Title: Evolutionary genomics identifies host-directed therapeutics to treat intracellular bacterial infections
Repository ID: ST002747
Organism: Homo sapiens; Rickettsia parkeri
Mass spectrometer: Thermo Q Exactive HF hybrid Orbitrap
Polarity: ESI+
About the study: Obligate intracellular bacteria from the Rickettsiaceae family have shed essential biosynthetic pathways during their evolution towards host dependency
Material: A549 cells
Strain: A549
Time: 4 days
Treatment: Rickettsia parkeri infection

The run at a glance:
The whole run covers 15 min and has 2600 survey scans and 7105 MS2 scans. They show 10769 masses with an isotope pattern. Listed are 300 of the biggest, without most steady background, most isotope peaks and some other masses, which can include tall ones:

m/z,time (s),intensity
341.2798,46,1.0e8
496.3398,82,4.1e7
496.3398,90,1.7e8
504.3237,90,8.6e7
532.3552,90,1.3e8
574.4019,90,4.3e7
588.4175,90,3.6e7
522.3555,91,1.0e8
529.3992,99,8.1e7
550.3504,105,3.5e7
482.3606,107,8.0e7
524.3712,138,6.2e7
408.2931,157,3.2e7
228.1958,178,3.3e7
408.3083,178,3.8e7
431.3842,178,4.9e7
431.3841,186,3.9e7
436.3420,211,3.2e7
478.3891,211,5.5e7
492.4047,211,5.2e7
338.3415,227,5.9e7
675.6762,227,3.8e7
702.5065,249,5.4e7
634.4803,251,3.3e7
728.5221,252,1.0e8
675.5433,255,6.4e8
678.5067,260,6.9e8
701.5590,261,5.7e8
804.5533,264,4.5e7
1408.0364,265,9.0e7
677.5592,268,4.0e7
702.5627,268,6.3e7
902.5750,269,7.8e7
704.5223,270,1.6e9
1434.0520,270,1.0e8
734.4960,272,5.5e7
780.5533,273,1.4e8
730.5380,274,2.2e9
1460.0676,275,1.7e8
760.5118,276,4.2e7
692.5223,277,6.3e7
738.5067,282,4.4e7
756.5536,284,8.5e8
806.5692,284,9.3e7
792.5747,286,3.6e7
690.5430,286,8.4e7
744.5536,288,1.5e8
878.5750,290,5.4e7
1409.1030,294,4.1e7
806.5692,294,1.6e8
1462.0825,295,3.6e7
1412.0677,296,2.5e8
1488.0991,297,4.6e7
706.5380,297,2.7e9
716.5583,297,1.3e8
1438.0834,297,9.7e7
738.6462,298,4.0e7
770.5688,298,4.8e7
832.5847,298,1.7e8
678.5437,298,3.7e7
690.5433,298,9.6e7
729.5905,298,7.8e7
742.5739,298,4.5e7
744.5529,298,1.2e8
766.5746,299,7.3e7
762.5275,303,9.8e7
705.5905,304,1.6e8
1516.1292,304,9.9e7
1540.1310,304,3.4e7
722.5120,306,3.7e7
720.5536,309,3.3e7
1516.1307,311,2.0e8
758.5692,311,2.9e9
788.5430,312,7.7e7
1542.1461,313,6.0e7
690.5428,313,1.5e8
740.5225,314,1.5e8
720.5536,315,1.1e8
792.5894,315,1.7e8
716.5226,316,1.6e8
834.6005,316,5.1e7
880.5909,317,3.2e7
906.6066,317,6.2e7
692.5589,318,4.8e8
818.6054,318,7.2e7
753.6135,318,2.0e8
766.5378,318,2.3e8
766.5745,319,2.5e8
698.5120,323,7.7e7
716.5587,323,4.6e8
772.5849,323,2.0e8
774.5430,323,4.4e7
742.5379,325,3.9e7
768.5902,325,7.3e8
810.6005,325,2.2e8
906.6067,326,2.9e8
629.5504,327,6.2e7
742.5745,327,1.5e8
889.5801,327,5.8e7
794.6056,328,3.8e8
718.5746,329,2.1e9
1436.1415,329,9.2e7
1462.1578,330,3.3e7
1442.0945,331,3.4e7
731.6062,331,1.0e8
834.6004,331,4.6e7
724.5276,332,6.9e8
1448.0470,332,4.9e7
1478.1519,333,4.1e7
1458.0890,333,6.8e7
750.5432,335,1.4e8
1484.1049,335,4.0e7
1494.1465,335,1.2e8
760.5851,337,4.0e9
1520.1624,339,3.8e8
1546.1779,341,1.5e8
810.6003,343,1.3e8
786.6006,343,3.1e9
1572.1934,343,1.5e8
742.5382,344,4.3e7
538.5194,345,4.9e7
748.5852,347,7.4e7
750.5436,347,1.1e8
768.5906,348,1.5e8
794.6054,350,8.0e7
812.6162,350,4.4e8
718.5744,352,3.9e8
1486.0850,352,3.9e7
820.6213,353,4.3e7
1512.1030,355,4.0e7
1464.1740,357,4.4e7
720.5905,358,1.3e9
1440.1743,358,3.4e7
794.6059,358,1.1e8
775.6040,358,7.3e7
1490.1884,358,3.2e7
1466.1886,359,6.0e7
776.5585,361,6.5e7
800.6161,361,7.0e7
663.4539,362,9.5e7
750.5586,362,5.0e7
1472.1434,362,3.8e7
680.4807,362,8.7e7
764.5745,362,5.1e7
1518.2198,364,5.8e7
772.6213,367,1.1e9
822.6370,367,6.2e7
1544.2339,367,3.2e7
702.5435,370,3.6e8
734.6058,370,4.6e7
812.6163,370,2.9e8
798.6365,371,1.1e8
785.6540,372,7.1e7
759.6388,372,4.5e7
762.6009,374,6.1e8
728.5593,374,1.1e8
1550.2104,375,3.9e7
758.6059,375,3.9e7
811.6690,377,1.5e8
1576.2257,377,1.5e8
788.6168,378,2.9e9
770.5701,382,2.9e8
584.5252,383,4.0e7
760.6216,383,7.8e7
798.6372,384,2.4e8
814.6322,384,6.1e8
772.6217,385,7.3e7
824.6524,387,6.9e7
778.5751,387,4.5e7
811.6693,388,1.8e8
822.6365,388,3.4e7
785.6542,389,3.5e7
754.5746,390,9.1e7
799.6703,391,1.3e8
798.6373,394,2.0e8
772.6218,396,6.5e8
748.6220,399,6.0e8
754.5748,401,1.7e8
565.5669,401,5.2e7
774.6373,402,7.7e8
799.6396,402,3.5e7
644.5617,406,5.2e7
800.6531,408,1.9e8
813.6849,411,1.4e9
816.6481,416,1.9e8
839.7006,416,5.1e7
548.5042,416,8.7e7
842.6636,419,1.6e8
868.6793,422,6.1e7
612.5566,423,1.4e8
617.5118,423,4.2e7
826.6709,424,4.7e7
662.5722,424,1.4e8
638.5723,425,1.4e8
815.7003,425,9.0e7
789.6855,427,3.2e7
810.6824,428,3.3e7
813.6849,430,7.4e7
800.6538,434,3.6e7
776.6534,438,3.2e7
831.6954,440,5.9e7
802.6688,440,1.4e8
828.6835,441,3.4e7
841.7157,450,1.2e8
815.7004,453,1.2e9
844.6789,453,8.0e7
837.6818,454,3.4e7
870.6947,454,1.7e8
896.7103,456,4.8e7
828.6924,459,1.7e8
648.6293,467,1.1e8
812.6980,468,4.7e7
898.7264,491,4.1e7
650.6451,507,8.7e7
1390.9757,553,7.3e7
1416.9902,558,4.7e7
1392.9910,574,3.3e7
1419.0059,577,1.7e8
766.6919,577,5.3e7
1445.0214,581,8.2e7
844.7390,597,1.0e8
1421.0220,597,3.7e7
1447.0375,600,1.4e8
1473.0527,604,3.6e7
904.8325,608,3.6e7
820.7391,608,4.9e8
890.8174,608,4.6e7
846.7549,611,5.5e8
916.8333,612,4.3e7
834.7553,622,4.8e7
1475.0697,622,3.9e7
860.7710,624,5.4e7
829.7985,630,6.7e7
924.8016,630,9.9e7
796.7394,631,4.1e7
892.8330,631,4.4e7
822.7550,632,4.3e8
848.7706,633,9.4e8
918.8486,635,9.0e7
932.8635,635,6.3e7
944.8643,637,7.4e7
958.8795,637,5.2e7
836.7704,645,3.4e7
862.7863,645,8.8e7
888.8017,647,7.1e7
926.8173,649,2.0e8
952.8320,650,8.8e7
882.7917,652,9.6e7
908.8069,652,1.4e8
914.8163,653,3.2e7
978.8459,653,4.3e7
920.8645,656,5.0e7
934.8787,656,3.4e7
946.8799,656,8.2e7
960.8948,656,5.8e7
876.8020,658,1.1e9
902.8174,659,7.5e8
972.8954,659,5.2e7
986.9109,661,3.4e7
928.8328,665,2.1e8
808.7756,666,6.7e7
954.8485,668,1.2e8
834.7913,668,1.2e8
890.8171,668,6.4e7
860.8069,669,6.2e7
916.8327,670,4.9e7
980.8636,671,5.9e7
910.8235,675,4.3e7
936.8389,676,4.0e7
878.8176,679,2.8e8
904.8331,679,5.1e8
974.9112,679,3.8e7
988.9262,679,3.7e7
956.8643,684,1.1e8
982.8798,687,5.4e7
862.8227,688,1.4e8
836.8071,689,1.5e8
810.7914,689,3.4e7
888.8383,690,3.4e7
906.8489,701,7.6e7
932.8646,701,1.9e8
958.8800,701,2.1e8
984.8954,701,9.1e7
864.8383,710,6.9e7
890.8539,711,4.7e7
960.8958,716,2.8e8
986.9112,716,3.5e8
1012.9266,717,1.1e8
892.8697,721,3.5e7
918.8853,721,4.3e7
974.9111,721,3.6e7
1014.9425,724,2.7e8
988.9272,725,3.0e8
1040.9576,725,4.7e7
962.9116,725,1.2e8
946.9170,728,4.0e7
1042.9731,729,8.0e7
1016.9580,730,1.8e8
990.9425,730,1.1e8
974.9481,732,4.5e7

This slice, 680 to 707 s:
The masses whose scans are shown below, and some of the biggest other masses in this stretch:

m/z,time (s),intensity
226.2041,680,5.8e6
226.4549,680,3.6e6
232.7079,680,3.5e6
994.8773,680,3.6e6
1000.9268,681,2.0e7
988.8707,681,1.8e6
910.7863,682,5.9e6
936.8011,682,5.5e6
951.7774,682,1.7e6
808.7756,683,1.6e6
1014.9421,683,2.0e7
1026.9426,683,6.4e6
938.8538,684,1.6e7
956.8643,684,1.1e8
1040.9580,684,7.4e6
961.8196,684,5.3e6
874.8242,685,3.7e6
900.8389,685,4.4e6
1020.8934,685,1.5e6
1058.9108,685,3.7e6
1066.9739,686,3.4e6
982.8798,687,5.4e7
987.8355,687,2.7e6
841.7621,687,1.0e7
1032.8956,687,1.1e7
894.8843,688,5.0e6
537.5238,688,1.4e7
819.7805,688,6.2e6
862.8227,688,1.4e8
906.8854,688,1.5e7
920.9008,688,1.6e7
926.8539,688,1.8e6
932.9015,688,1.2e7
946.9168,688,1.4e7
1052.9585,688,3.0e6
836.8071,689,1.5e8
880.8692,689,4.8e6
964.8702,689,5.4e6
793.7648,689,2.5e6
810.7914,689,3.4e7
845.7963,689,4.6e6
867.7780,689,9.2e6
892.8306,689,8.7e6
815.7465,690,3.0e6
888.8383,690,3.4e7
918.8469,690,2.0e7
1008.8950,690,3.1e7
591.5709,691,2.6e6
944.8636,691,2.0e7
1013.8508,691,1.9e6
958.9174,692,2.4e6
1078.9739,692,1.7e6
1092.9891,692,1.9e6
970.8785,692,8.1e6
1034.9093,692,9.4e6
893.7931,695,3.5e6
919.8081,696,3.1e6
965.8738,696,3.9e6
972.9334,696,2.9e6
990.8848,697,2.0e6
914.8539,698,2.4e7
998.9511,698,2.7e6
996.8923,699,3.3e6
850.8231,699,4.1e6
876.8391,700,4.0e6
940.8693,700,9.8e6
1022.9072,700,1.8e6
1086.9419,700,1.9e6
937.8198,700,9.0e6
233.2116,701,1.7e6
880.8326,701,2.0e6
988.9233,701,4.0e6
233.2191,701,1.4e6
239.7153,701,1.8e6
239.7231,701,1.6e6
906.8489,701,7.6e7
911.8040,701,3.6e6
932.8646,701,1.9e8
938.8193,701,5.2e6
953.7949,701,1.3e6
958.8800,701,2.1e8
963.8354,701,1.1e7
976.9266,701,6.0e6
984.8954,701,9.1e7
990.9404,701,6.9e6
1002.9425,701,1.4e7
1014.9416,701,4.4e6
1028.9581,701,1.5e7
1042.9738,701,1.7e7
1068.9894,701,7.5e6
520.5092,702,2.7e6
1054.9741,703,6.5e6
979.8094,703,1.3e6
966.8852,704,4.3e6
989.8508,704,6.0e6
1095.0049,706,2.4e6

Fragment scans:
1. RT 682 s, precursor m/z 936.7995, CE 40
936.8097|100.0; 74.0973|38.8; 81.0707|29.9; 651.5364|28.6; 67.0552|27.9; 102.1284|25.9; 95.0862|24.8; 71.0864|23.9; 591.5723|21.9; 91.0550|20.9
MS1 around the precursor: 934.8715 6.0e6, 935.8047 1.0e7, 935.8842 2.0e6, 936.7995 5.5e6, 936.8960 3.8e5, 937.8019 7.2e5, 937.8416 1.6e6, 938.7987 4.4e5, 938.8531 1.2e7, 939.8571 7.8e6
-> By mass alone: 102.1284 C6H16N+, 95.0862 C7H11+, 91.0550 C7H7+, 81.0707 C6H9+, 74.0973 C4H12N+, 71.0864 C5H11+, 67.0552 C5H7+. Possible markers: 91.0550 (benzyl or tropylium).

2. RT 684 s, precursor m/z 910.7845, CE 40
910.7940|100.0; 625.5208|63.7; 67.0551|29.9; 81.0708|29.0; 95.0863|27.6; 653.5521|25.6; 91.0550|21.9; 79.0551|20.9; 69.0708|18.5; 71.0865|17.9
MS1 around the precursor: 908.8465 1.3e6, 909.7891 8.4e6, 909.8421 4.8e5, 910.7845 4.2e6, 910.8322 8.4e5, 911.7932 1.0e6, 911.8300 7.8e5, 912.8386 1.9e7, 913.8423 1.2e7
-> By mass alone: 95.0863 C7H11+, 91.0550 C7H7+, 81.0708 C6H9+, 79.0551 C6H7+, 69.0708 C5H9+, 67.0551 C5H7+. Possible markers: 91.0550 (benzyl or tropylium).

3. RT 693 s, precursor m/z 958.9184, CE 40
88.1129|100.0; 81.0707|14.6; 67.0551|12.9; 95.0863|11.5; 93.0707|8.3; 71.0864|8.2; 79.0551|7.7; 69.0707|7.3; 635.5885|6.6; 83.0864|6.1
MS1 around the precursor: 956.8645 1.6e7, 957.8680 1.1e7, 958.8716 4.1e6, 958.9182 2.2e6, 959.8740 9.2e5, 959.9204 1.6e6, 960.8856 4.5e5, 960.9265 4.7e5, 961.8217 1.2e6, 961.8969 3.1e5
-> By mass alone: 95.0863 C7H11+, 93.0707 C7H9+, 88.1129 C5H14N+, 83.0864 C6H11+, 81.0707 C6H9+, 79.0551 C6H7+, 71.0864 C5H11+, 69.0707 C5H9+, 67.0551 C5H7+. The spectrum may be mixed.

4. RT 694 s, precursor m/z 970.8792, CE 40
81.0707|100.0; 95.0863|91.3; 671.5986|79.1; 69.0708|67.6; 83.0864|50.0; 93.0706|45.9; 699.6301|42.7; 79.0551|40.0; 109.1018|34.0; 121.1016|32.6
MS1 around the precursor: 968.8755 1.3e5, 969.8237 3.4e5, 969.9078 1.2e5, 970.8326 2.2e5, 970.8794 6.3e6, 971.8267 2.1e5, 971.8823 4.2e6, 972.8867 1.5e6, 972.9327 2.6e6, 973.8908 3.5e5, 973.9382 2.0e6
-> Ion formula probably C62H116NO6+.
Peaks:
- 121.1016 = C9H13+
- 109.1018 = C8H13+
- 95.0863 = C7H11+
- 93.0706 = C7H9+
- 83.0864 = C6H11+
- 81.0707 = C6H9+
- 79.0551 = C6H7+
- 69.0708 = C5H9+

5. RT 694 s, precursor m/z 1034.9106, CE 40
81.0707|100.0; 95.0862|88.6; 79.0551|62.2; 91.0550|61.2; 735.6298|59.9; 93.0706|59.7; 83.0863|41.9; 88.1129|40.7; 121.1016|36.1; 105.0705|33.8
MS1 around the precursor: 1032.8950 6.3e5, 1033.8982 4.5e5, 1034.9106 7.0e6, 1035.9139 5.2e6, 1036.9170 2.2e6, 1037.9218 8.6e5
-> Ion formula probably C67H120NO6+.
Peaks:
- 121.1016 = C9H13+
- 105.0705 = C8H9+
- 95.0862 = C7H11+
- 93.0706 = C7H9+
- 91.0550 = C7H7+
- 83.0863 = C6H11+
- 81.0707 = C6H9+
- 79.0551 = C6H7+

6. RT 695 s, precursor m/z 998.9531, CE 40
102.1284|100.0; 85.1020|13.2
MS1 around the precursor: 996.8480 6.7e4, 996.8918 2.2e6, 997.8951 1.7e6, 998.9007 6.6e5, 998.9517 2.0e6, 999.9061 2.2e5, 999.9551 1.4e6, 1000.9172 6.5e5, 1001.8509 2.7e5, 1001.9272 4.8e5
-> By mass alone: 102.1284 C6H16N+, 85.1020 C6H13+.

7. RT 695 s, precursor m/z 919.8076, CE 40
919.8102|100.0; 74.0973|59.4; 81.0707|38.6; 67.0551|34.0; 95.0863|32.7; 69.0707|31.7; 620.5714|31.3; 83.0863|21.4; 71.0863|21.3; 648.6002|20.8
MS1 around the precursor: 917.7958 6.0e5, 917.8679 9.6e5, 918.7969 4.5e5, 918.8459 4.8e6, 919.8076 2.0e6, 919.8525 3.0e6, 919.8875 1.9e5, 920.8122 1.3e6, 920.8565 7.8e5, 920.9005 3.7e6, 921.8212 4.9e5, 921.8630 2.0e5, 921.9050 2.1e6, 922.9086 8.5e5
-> Ion formula probably C59H108NaO5+. This ion alone may not settle the call. The spectrum may be mixed.
Peaks:
- 919.8102 = C59H108NaO5+ precursor
- 95.0863 = C7H11+
- 83.0863 = C6H11+
- 81.0707 = C6H9+
- 71.0863 = C5H11+
- 69.0707 = C5H9+
- 67.0551 = C5H7+

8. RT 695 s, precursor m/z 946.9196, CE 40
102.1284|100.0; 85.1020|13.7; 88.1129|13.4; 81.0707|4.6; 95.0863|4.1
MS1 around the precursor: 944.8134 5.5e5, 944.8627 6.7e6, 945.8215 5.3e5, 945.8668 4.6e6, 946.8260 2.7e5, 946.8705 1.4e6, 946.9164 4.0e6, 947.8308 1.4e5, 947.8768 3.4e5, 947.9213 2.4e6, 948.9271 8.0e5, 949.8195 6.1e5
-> By mass alone: 102.1284 C6H16N+, 88.1129 C5H14N+, 85.1020 C6H13+.

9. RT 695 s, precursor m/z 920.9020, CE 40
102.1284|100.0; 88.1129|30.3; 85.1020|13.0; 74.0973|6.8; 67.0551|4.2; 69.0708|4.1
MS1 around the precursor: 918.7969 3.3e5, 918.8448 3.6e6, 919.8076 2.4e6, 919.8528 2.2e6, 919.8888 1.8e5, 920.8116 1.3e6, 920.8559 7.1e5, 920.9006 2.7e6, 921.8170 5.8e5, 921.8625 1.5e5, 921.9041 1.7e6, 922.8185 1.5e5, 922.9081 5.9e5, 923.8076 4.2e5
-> By mass alone: 102.1284 C6H16N+, 88.1129 C5H14N+, 85.1020 C6H13+, 74.0973 C4H12N+.

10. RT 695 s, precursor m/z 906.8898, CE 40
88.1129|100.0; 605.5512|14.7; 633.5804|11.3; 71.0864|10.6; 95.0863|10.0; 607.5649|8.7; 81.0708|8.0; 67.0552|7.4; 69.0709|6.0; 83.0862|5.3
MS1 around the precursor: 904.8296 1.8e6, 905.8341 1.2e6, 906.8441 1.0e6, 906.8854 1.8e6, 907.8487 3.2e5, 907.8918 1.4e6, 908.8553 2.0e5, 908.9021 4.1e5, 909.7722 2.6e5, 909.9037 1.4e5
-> By mass alone: 95.0863 C7H11+, 88.1129 C5H14N+, 83.0862 C6H11+, 81.0708 C6H9+, 71.0864 C5H11+.

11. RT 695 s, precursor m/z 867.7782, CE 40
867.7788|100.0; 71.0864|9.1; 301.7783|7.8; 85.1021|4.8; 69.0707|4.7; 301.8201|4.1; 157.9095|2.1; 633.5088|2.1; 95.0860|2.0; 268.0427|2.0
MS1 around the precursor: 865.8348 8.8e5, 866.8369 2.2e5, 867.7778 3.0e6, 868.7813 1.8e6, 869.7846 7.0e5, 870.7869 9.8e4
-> Ion formula probably C55H104NaO5+. A better scan would help confirm this.

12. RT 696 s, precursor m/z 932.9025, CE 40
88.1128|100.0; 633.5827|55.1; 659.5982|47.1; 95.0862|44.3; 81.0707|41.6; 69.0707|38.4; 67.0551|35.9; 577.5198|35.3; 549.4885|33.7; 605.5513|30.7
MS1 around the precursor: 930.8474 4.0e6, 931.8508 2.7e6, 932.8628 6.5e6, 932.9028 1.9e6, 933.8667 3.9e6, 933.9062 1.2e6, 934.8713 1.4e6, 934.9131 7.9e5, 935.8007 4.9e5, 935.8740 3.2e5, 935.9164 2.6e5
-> By mass alone: 95.0862 C7H11+, 88.1128 C5H14N+, 81.0707 C6H9+, 69.0707 C5H9+, 67.0551 C5H7+. The spectrum may be mixed.

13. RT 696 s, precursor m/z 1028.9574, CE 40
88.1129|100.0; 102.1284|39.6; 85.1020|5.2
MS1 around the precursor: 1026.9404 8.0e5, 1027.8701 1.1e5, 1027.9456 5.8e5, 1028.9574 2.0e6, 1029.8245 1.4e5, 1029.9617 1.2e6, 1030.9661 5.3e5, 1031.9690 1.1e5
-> Ion formula probably C66H126NO6+.
Peaks:
- 85.1020 = C6H13+

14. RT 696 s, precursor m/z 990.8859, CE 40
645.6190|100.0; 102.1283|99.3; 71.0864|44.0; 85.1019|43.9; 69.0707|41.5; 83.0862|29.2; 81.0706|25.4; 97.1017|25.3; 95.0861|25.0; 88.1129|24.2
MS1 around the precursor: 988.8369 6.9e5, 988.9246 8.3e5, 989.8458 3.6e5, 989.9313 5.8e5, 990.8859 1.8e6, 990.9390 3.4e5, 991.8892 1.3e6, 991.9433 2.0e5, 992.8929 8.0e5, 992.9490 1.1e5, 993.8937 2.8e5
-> Ion formula probably C65H116NO5+. This ion alone may not settle the call.
Peaks:
- 102.1283 = C6H16N+
- 97.1017 = C7H13+
- 95.0861 = C7H11+
- 88.1129 = C5H14N+
- 85.1019 = C6H13+
- 83.0862 = C6H11+
- 81.0706 = C6H9+
- 71.0864 = C5H11+
- 69.0707 = C5H9+

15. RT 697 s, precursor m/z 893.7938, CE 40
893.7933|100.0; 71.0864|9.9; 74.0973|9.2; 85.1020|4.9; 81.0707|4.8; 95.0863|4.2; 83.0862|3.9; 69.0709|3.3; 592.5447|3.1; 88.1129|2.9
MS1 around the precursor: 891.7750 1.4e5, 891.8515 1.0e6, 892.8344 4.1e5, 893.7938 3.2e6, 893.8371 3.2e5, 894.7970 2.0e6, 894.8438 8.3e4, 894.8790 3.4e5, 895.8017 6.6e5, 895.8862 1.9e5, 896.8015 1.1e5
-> By mass alone: 95.0863 C7H11+, 88.1129 C5H14N+, 85.1020 C6H13+, 83.0862 C6H11+, 81.0707 C6H9+, 74.0973 C4H12N+, 71.0864 C5H11+.

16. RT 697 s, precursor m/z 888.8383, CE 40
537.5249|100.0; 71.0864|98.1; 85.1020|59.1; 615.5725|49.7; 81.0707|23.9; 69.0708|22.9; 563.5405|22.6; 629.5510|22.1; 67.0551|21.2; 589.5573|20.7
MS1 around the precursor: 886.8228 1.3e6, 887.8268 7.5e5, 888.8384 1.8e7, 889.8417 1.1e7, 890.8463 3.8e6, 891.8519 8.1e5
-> The ion is C57H110NO5+. Class: Glycerolipids.
Peaks:
- 589.5573 = C39H73O3+
- 85.1020 = C6H13+
- 81.0707 = C6H9+
- 71.0864 = C5H11+
- 69.0708 = C5H9+
- 67.0551 = C5H7+

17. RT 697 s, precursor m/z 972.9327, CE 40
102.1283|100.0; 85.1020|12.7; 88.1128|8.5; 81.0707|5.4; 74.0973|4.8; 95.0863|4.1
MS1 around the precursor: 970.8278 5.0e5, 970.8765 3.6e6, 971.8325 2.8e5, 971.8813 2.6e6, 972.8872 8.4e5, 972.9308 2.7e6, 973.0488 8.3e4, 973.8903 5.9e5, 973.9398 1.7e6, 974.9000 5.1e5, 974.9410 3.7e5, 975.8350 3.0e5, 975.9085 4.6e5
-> Ion formula probably C63H122NO5+. This ion alone may not settle the call.
Peaks:
- 102.1283 = C6H16N+
- 95.0863 = C7H11+
- 88.1128 = C5H14N+
- 85.1020 = C6H13+
- 81.0707 = C6H9+
- 74.0973 = C4H12N+

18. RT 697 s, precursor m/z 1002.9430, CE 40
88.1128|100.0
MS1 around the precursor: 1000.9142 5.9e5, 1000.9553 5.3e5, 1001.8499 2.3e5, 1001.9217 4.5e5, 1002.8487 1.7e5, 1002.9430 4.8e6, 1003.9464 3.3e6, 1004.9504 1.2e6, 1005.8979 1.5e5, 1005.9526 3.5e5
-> Ion formula probably C64H124NO6+.

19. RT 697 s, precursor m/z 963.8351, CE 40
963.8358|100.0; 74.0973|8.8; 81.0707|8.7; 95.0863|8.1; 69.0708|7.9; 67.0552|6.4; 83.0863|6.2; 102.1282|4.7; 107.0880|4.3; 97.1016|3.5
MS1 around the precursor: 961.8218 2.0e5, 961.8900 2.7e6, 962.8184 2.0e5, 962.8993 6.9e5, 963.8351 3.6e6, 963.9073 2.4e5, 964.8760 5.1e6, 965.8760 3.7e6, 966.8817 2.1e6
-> Ion formula probably C61H112NaO6+.
Peaks:
- 963.8358 = C61H112NaO6+ precursor
- 97.1016 = C7H13+
- 95.0863 = C7H11+
- 83.0863 = C6H11+
- 81.0707 = C6H9+
- 69.0708 = C5H9+
- 67.0552 = C5H7+

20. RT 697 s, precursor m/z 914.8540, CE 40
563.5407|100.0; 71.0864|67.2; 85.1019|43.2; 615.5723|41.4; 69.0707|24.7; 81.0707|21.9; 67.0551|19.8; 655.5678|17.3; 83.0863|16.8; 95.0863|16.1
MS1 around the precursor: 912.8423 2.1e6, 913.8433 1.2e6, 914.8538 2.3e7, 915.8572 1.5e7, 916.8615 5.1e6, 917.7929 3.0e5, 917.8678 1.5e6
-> Ion formula probably C59H112NO5+.
Peaks:
- 95.0863 = C7H11+
- 85.1019 = C6H13+
- 83.0863 = C6H11+
- 81.0707 = C6H9+
- 71.0864 = C5H11+
- 69.0707 = C5H9+
- 67.0551 = C5H7+

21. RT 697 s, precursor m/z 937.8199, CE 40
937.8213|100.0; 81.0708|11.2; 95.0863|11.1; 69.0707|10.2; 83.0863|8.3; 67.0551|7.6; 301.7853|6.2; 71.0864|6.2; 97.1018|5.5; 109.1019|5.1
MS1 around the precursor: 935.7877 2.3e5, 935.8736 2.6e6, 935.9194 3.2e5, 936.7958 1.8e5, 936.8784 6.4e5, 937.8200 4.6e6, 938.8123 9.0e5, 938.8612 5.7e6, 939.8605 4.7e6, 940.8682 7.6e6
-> Ion formula probably C59H110NaO6+.
Peaks:
- 937.8213 = C59H110NaO6+ precursor
- 109.1019 = C8H13+
- 97.1018 = C7H13+
- 95.0863 = C7H11+
- 83.0863 = C6H11+
- 81.0708 = C6H9+
- 71.0864 = C5H11+
- 69.0707 = C5H9+
- 67.0551 = C5H7+

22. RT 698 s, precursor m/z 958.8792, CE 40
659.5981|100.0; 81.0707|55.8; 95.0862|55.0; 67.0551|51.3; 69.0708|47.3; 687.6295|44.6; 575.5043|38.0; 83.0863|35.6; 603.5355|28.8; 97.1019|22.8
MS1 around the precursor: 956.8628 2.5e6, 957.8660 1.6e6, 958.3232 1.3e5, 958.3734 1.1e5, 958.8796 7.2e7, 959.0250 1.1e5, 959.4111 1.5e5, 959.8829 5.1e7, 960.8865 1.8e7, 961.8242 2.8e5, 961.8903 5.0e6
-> Elutes with scan 19, and together they fit one molecule, C61H112O6, as [M+Na]+ there and [M+NH4]+ here. So this ion is probably C61H116NO6+.
Peaks:
- 97.1019 = C7H13+
- 95.0862 = C7H11+
- 83.0863 = C6H11+
- 81.0707 = C6H9+
- 69.0708 = C5H9+
- 67.0551 = C5H7+

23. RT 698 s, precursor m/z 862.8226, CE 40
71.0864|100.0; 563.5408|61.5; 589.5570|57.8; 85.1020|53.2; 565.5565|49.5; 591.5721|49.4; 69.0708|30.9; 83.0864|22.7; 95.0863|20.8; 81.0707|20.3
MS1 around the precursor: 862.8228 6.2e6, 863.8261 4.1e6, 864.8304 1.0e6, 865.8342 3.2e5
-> Elutes with scan 11, and the two masses fit one molecule, C55H104O5, as [M+Na]+ there and [M+NH4]+ here. So this ion is probably C55H108NO5+.
Peaks:
- 95.0863 = C7H11+
- 85.1020 = C6H13+
- 83.0864 = C6H11+
- 81.0707 = C6H9+
- 71.0864 = C5H11+
- 69.0708 = C5H9+

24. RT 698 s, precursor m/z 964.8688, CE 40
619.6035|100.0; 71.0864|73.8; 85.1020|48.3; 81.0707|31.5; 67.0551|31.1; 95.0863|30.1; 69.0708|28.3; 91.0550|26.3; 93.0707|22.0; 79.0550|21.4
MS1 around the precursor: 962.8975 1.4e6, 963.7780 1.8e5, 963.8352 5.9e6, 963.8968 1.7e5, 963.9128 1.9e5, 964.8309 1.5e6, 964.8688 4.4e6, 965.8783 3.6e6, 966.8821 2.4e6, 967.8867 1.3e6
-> Ion formula probably C63H114NO5+.
Peaks:
- 95.0863 = C7H11+
- 93.0707 = C7H9+
- 91.0550 = C7H7+
- 85.1020 = C6H13+
- 81.0707 = C6H9+
- 79.0550 = C6H7+
- 71.0864 = C5H11+
- 69.0708 = C5H9+
- 67.0551 = C5H7+

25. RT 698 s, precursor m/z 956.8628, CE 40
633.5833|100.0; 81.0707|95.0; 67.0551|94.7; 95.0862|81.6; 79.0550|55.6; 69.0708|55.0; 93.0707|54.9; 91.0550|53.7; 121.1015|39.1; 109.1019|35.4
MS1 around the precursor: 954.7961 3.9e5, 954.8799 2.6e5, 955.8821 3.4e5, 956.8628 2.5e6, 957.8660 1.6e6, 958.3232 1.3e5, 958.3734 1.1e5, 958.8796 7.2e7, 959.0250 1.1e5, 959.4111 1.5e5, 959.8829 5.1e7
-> The ion is C61H114NO6+. Class: Glycerolipids.
Peaks:
- 121.1015 = C9H13+
- 109.1019 = C8H13+
- 95.0862 = C7H11+
- 93.0707 = C7H9+
- 91.0550 = C7H7+
- 81.0707 = C6H9+
- 79.0550 = C6H7+
- 69.0708 = C5H9+
- 67.0551 = C5H7+

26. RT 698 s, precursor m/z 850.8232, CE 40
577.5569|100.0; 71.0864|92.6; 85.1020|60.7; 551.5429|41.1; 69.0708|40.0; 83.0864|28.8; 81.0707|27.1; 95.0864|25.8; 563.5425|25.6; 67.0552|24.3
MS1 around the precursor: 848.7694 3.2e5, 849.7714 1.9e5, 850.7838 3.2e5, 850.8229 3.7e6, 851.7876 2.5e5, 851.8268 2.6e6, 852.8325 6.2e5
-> Ion formula probably C54H108NO5+.
Peaks:
- 563.5425 = C37H71O3+
- 551.5429 = C36H71O3+
- 95.0864 = C7H11+
- 85.1020 = C6H13+
- 83.0864 = C6H11+
- 81.0707 = C6H9+
- 71.0864 = C5H11+
- 69.0708 = C5H9+
- 67.0552 = C5H7+

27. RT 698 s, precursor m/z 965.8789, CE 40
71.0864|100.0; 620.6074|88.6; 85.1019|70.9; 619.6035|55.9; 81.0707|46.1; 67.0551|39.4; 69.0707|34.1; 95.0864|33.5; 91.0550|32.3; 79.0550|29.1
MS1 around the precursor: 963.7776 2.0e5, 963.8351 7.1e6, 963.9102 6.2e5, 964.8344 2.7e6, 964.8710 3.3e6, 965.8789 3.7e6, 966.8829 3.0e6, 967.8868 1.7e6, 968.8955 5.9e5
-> By mass alone: 95.0864 C7H11+, 91.0550 C7H7+, 85.1019 C6H13+, 81.0707 C6H9+, 79.0550 C6H7+, 71.0864 C5H11+, 69.0707 C5H9+, 67.0551 C5H7+. Possible markers: 91.0550 (benzyl or tropylium).

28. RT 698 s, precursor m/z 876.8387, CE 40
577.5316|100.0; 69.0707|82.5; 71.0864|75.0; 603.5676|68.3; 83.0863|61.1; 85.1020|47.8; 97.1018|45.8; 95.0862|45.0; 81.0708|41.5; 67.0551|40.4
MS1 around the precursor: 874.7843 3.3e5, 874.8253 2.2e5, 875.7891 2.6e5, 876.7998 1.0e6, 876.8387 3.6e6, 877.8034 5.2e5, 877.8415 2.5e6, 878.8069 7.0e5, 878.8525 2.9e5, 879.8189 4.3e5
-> The ion is C56H110NO5+.
Peaks:
- 97.1018 = C7H13+
- 95.0862 = C7H11+
- 85.1020 = C6H13+
- 83.0863 = C6H11+
- 81.0708 = C6H9+
- 71.0864 = C5H11+
- 69.0707 = C5H9+
- 67.0551 = C5H7+

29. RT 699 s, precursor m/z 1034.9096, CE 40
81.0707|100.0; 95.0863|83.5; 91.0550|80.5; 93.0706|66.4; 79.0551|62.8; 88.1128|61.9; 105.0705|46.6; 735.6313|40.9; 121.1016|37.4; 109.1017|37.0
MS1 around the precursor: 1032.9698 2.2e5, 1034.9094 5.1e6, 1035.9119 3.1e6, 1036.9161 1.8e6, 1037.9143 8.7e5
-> Ion formula probably C67H120NO6+.
Peaks:
- 735.6313 = C49H83O4+
- 121.1016 = C9H13+
- 109.1017 = C8H13+
- 105.0705 = C8H9+
- 95.0863 = C7H11+
- 93.0706 = C7H9+
- 91.0550 = C7H7+
- 81.0707 = C6H9+
- 79.0551 = C6H7+

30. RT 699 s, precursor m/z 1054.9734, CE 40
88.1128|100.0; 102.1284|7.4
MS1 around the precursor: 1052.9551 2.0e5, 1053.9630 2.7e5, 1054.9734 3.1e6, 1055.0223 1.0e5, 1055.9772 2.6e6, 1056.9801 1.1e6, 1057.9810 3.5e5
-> Ion formula probably C68H128NO6+.

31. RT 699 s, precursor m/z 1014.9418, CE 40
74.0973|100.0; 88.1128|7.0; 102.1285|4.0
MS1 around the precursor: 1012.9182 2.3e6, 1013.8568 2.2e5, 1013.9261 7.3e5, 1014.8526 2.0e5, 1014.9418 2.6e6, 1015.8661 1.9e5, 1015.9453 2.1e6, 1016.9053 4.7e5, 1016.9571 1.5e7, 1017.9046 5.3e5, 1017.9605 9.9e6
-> Ion formula probably C65H124NO6+. Class: Glycerolipids. A better scan would help confirm this.

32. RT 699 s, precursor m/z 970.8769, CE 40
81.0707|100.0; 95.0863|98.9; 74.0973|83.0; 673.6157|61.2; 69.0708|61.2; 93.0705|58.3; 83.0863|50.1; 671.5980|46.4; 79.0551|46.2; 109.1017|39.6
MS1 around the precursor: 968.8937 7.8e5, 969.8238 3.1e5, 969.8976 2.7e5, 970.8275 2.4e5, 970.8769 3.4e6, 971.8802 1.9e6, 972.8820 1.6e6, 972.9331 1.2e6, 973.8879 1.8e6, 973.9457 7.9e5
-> Ion formula probably C62H116NO6+.
Peaks:
- 673.6157 = C44H81O4+
- 109.1017 = C8H13+
- 95.0863 = C7H11+
- 93.0705 = C7H9+
- 83.0863 = C6H11+
- 81.0707 = C6H9+
- 79.0551 = C6H7+
- 69.0708 = C5H9+

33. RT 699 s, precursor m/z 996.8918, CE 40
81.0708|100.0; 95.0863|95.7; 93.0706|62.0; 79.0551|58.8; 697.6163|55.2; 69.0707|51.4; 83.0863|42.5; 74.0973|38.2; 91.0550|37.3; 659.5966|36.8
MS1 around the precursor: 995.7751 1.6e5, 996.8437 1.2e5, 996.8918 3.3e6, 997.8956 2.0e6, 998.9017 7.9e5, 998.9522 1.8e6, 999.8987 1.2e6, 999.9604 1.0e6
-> Ion formula probably C64H118NO6+.
Peaks:
- 697.6163 = C46H81O4+
- 95.0863 = C7H11+
- 93.0706 = C7H9+
- 91.0550 = C7H7+
- 83.0863 = C6H11+
- 81.0708 = C6H9+
- 79.0551 = C6H7+
- 69.0707 = C5H9+

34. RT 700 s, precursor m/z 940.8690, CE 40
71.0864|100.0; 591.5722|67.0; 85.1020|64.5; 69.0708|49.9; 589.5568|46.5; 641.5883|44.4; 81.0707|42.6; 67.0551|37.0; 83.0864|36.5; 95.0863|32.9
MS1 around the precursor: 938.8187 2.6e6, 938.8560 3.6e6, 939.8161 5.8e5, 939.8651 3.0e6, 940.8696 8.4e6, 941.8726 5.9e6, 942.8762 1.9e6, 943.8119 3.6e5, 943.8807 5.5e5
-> Ion formula probably C61H114NO5+.
Peaks:
- 95.0863 = C7H11+
- 85.1020 = C6H13+
- 83.0864 = C6H11+
- 81.0707 = C6H9+
- 71.0864 = C5H11+
- 69.0708 = C5H9+
- 67.0551 = C5H7+

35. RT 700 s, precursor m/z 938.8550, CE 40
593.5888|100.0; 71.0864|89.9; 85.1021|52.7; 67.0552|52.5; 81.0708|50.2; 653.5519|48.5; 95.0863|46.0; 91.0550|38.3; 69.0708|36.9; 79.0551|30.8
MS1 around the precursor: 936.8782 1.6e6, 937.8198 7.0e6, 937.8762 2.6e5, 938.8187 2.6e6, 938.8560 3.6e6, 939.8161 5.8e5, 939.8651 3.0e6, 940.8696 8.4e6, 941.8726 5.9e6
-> Ion formula probably C61H112NO5+.
Peaks:
- 593.5888 = C39H77O3+
- 95.0863 = C7H11+
- 91.0550 = C7H7+
- 85.1021 = C6H13+
- 81.0708 = C6H9+
- 79.0551 = C6H7+
- 71.0864 = C5H11+
- 69.0708 = C5H9+
- 67.0552 = C5H7+

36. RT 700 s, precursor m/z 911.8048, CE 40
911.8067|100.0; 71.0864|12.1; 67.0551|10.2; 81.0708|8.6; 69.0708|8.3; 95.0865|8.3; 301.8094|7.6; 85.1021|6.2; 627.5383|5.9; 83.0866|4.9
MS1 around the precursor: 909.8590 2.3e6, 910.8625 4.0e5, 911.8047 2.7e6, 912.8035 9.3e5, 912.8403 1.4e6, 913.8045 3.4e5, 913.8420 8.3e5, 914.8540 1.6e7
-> Ion C57H108NaO6+, likely [M+Na]+ of C57H108O6; structure open. Class: Glycerolipids.
Peaks:
- 911.8067 = C57H108NaO6+ precursor
- 95.0865 = C7H11+
- 85.1021 = C6H13+
- 83.0866 = C6H11+
- 81.0708 = C6H9+
- 71.0864 = C5H11+
- 69.0708 = C5H9+
- 67.0551 = C5H7+

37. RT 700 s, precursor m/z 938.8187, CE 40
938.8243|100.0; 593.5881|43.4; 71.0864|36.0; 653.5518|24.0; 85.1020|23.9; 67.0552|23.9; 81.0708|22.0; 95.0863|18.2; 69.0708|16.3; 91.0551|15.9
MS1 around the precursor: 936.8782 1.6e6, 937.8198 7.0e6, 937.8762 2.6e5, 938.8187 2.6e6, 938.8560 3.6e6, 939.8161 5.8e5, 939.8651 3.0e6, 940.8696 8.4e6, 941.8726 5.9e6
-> Ion formula probably C60H108NO6+. Class: Glycerolipids. A better scan would help confirm this. The spectrum may be mixed.
Peaks:
- 938.8243 = C60H108NO6+ precursor
- 95.0863 = C7H11+
- 91.0551 = C7H7+
- 85.1020 = C6H13+
- 81.0708 = C6H9+
- 71.0864 = C5H11+
- 69.0708 = C5H9+
- 67.0552 = C5H7+

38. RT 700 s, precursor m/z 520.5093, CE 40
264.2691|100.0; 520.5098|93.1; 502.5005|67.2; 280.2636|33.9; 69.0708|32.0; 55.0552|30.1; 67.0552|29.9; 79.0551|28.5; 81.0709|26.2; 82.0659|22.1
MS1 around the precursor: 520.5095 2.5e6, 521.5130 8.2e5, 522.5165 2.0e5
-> The ion is C34H66NO2+.
Peaks:
- 520.5098 = C34H66NO2+ precursor
- 502.5005 = C34H64NO+ loss of H2O
- 82.0659 = C5H8N+
- 81.0709 = C6H9+
- 79.0551 = C6H7+
- 69.0708 = C5H9+
- 67.0552 = C5H7+
- 55.0552 = C4H7+

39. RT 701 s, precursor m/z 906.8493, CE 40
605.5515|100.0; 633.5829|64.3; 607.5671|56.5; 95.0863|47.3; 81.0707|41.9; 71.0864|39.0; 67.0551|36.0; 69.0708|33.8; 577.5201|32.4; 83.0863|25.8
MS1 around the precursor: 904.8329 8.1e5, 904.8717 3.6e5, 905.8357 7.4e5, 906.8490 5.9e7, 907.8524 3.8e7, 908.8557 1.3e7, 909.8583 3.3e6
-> Appears at about the same time as scan 36, and the two masses fit one molecule, C57H108O6, as [M+Na]+ there and [M+NH4]+ here. Lipid: TG 54:1 (C57H108O6, [M+NH4]+). Only the total of carbons and double bonds is known.
Peaks:
- 95.0863 = C7H11+
- 83.0863 = C6H11+
- 81.0707 = C6H9+
- 71.0864 = C5H11+
- 69.0708 = C5H9+
- 67.0551 = C5H7+

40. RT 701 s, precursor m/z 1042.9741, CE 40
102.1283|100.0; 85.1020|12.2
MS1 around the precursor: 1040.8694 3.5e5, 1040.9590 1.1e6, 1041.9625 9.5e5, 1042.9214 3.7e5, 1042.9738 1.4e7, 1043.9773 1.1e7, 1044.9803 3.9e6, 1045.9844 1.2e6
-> The ion is C67H128NO6+. Class: Glycerolipids.
Peaks:
- 85.1020 = C6H13+

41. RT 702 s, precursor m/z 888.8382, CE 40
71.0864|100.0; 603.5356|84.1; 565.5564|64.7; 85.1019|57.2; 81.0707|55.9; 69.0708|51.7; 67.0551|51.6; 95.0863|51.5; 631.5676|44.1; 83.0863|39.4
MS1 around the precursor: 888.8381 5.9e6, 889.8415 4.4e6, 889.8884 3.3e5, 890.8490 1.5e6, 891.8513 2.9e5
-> Ion formula probably C57H110NO5+.
Peaks:
- 95.0863 = C7H11+
- 85.1019 = C6H13+
- 83.0863 = C6H11+
- 81.0707 = C6H9+
- 71.0864 = C5H11+
- 69.0708 = C5H9+
- 67.0551 = C5H7+

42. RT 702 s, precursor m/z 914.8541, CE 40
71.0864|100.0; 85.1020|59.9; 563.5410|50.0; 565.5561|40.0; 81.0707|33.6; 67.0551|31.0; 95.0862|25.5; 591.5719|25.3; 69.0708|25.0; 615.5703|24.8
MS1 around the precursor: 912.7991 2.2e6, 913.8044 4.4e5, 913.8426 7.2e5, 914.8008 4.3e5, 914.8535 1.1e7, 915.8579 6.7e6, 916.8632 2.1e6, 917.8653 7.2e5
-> Ion C59H112NO5+, likely [M+NH4]+ of C59H108O5; structure open.
Peaks:
- 95.0862 = C7H11+
- 85.1020 = C6H13+
- 81.0707 = C6H9+
- 71.0864 = C5H11+
- 69.0708 = C5H9+
- 67.0551 = C5H7+

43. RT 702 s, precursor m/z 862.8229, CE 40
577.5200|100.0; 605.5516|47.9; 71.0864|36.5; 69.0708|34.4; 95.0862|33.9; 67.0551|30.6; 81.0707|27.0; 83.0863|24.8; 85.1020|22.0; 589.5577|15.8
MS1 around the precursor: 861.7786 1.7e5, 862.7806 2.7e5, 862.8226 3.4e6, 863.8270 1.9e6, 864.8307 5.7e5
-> Elutes with scan 11, and together they fit one molecule, C55H104O5, as [M+Na]+ there and [M+NH4]+ here. That would make the ion C55H108NO5+.
Peaks:
- 589.5577 = C39H73O3+
- 95.0862 = C7H11+
- 85.1020 = C6H13+
- 83.0863 = C6H11+
- 81.0707 = C6H9+
- 71.0864 = C5H11+
- 69.0708 = C5H9+
- 67.0551 = C5H7+

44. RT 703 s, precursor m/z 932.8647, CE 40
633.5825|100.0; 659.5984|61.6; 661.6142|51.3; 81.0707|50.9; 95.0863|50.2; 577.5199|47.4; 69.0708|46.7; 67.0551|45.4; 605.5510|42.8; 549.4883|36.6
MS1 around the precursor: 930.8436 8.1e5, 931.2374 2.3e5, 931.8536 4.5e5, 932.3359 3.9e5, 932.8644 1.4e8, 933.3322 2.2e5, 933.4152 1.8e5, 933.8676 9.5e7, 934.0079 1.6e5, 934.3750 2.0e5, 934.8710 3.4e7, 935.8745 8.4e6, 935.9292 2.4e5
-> Elutes with scan 21, and together they fit one molecule, C59H110O6, as [M+Na]+ there and [M+NH4]+ here. Level 3: TG 56:2 | C59H110O6 | [M+NH4]+. Sum composition; the individual chains are not resolved.
Peaks:
- 95.0863 = C7H11+
- 81.0707 = C6H9+
- 69.0708 = C5H9+
- 67.0551 = C5H7+

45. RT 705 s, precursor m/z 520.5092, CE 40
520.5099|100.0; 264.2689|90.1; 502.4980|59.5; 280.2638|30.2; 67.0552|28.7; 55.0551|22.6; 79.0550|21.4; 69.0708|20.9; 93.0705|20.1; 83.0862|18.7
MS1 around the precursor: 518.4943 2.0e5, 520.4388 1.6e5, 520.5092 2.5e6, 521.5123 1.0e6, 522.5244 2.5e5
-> The ion is C34H66NO2+.
Peaks:
- 520.5099 = C34H66NO2+ precursor
- 93.0705 = C7H9+
- 83.0862 = C6H11+
- 79.0550 = C6H7+
- 69.0708 = C5H9+
- 67.0552 = C5H7+
- 55.0551 = C4H7+

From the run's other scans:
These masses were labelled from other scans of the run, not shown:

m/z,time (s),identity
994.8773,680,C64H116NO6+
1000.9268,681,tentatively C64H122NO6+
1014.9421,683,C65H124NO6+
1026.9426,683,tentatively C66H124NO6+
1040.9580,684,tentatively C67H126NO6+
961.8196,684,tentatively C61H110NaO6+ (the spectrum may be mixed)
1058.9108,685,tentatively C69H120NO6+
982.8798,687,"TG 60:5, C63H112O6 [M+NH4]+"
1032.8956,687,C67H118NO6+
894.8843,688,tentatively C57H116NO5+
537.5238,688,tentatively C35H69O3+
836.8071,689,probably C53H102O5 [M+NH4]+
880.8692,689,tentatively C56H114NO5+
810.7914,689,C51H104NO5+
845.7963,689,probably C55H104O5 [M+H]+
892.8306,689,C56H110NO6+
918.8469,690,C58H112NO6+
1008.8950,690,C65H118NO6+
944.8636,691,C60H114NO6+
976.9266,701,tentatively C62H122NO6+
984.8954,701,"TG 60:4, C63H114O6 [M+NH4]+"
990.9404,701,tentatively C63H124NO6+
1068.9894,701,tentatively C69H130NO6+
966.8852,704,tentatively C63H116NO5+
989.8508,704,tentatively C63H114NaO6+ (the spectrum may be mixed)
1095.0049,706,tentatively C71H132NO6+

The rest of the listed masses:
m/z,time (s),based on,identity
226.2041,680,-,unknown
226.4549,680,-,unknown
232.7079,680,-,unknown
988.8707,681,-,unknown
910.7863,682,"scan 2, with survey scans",probably an isotope peak of 909.7882
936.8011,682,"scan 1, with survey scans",probably an isotope peak of 935.8044
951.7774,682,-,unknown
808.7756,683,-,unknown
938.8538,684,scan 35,tentatively C61H112NO5+
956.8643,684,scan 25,C61H114NO6+
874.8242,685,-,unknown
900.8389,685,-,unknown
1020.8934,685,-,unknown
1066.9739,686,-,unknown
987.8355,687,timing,probably [M+Na]+ of the molecule that gives 982.8798 (TG 60:5)
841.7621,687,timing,probably [M+Na]+ of the molecule that gives 836.8071 (C53H102O5)
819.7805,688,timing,probably [M+H]+ of the molecule that gives 836.8071 (C53H102O5)
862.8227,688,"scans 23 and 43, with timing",probably [M+NH4]+ of the molecule that gives 845.7963 (C55H104O5)
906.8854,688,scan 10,unknown
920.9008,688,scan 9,unknown
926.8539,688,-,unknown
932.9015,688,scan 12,unknown
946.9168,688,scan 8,unknown
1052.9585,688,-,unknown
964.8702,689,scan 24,tentatively C63H114NO5+
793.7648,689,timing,probably [M+H]+ of the molecule that gives 810.7914 (C51H100O5)
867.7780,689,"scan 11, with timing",probably [M+Na]+ of the molecule that gives 845.7963 (C55H104O5)
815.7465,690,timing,probably [M+Na]+ of the molecule that gives 810.7914 (C51H100O5)
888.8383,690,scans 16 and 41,C57H110NO5+
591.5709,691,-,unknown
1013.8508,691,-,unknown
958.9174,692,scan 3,unknown
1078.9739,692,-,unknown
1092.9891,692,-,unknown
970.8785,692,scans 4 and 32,tentatively C62H116NO6+
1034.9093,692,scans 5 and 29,tentatively C67H120NO6+
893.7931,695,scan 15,unknown
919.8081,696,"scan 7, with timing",probably [M+Na]+ of the molecule that gives 914.8539 (C59H108O5)
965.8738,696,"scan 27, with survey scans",probably an isotope peak of 964.8702
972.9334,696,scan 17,tentatively C63H122NO5+
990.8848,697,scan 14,tentatively C65H116NO5+
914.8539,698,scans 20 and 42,probably C59H108O5 [M+NH4]+
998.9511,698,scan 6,unknown
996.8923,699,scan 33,tentatively C64H118NO6+
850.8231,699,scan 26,tentatively C54H108NO5+
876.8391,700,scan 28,C56H110NO5+
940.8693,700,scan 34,tentatively C61H114NO5+
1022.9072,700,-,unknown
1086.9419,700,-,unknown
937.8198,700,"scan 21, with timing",probably [M+Na]+ of the molecule that gives 932.8646 (TG 56:2)
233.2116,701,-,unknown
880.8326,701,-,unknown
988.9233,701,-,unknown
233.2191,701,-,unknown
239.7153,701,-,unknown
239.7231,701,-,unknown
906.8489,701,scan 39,"TG 54:1, C57H108O6 [M+NH4]+"
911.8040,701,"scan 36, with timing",probably [M+Na]+ of the molecule that gives 906.8489 (TG 54:1)
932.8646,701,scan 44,"TG 56:2, C59H110O6 [M+NH4]+"
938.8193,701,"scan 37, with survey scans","probably an isotope peak of 937.8198, and not the ion that its scan alone suggests"
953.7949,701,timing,probably [M+K]+ of the molecule that gives 932.8646 (TG 56:2)
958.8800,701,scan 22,"C61H116NO6+, which with 963.8354 and 979.8094 fits [M+NH4]+ of C61H112O6"
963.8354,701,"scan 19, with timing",probably [M+Na]+ of the molecule that gives 958.8800 (C61H112O6)
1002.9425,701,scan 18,tentatively C64H124NO6+
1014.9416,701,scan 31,tentatively C65H124NO6+
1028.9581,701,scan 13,tentatively C66H126NO6+
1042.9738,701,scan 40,C67H128NO6+
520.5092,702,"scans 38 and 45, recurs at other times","C34H66NO2+ (perhaps background, or a peak's tail)"
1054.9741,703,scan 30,tentatively C68H128NO6+
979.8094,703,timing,probably [M+K]+ of the molecule that gives 958.8800 (C61H112O6)

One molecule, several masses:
- At 687 s, 2 masses probably come from one molecule, TG 60:5 (C63H112O6): 982.8798 [M+NH4]+ and 987.8355 [M+Na]+.
- At 689 s, 3 masses probably come from one molecule, C53H102O5: 836.8071 [M+NH4]+, 819.7805 [M+H]+ and 841.7621 [M+Na]+.
- At 689 s, 3 masses probably come from one molecule, C55H104O5: 845.7963 [M+H]+, 867.7780 [M+Na]+ and 862.8227 [M+NH4]+.
- At 689 s, 3 masses probably come from one molecule, C51H100O5: 810.7914 [M+NH4]+, 793.7648 [M+H]+ and 815.7465 [M+Na]+.
- At 698 s, 2 masses probably come from one molecule, C59H108O5: 914.8539 [M+NH4]+ and 919.8081 [M+Na]+.
- At 701 s, 3 masses probably come from one molecule, TG 56:2 (C59H110O6): 932.8646 [M+NH4]+, 937.8198 [M+Na]+ and 953.7949 [M+K]+.
- At 701 s, 2 masses probably come from one molecule, TG 54:1 (C57H108O6): 906.8489 [M+NH4]+ and 911.8040 [M+Na]+.
- At 701 s, 3 masses probably come from one molecule, C61H112O6: 958.8800 [M+NH4]+, 963.8354 [M+Na]+ and 979.8094 [M+K]+.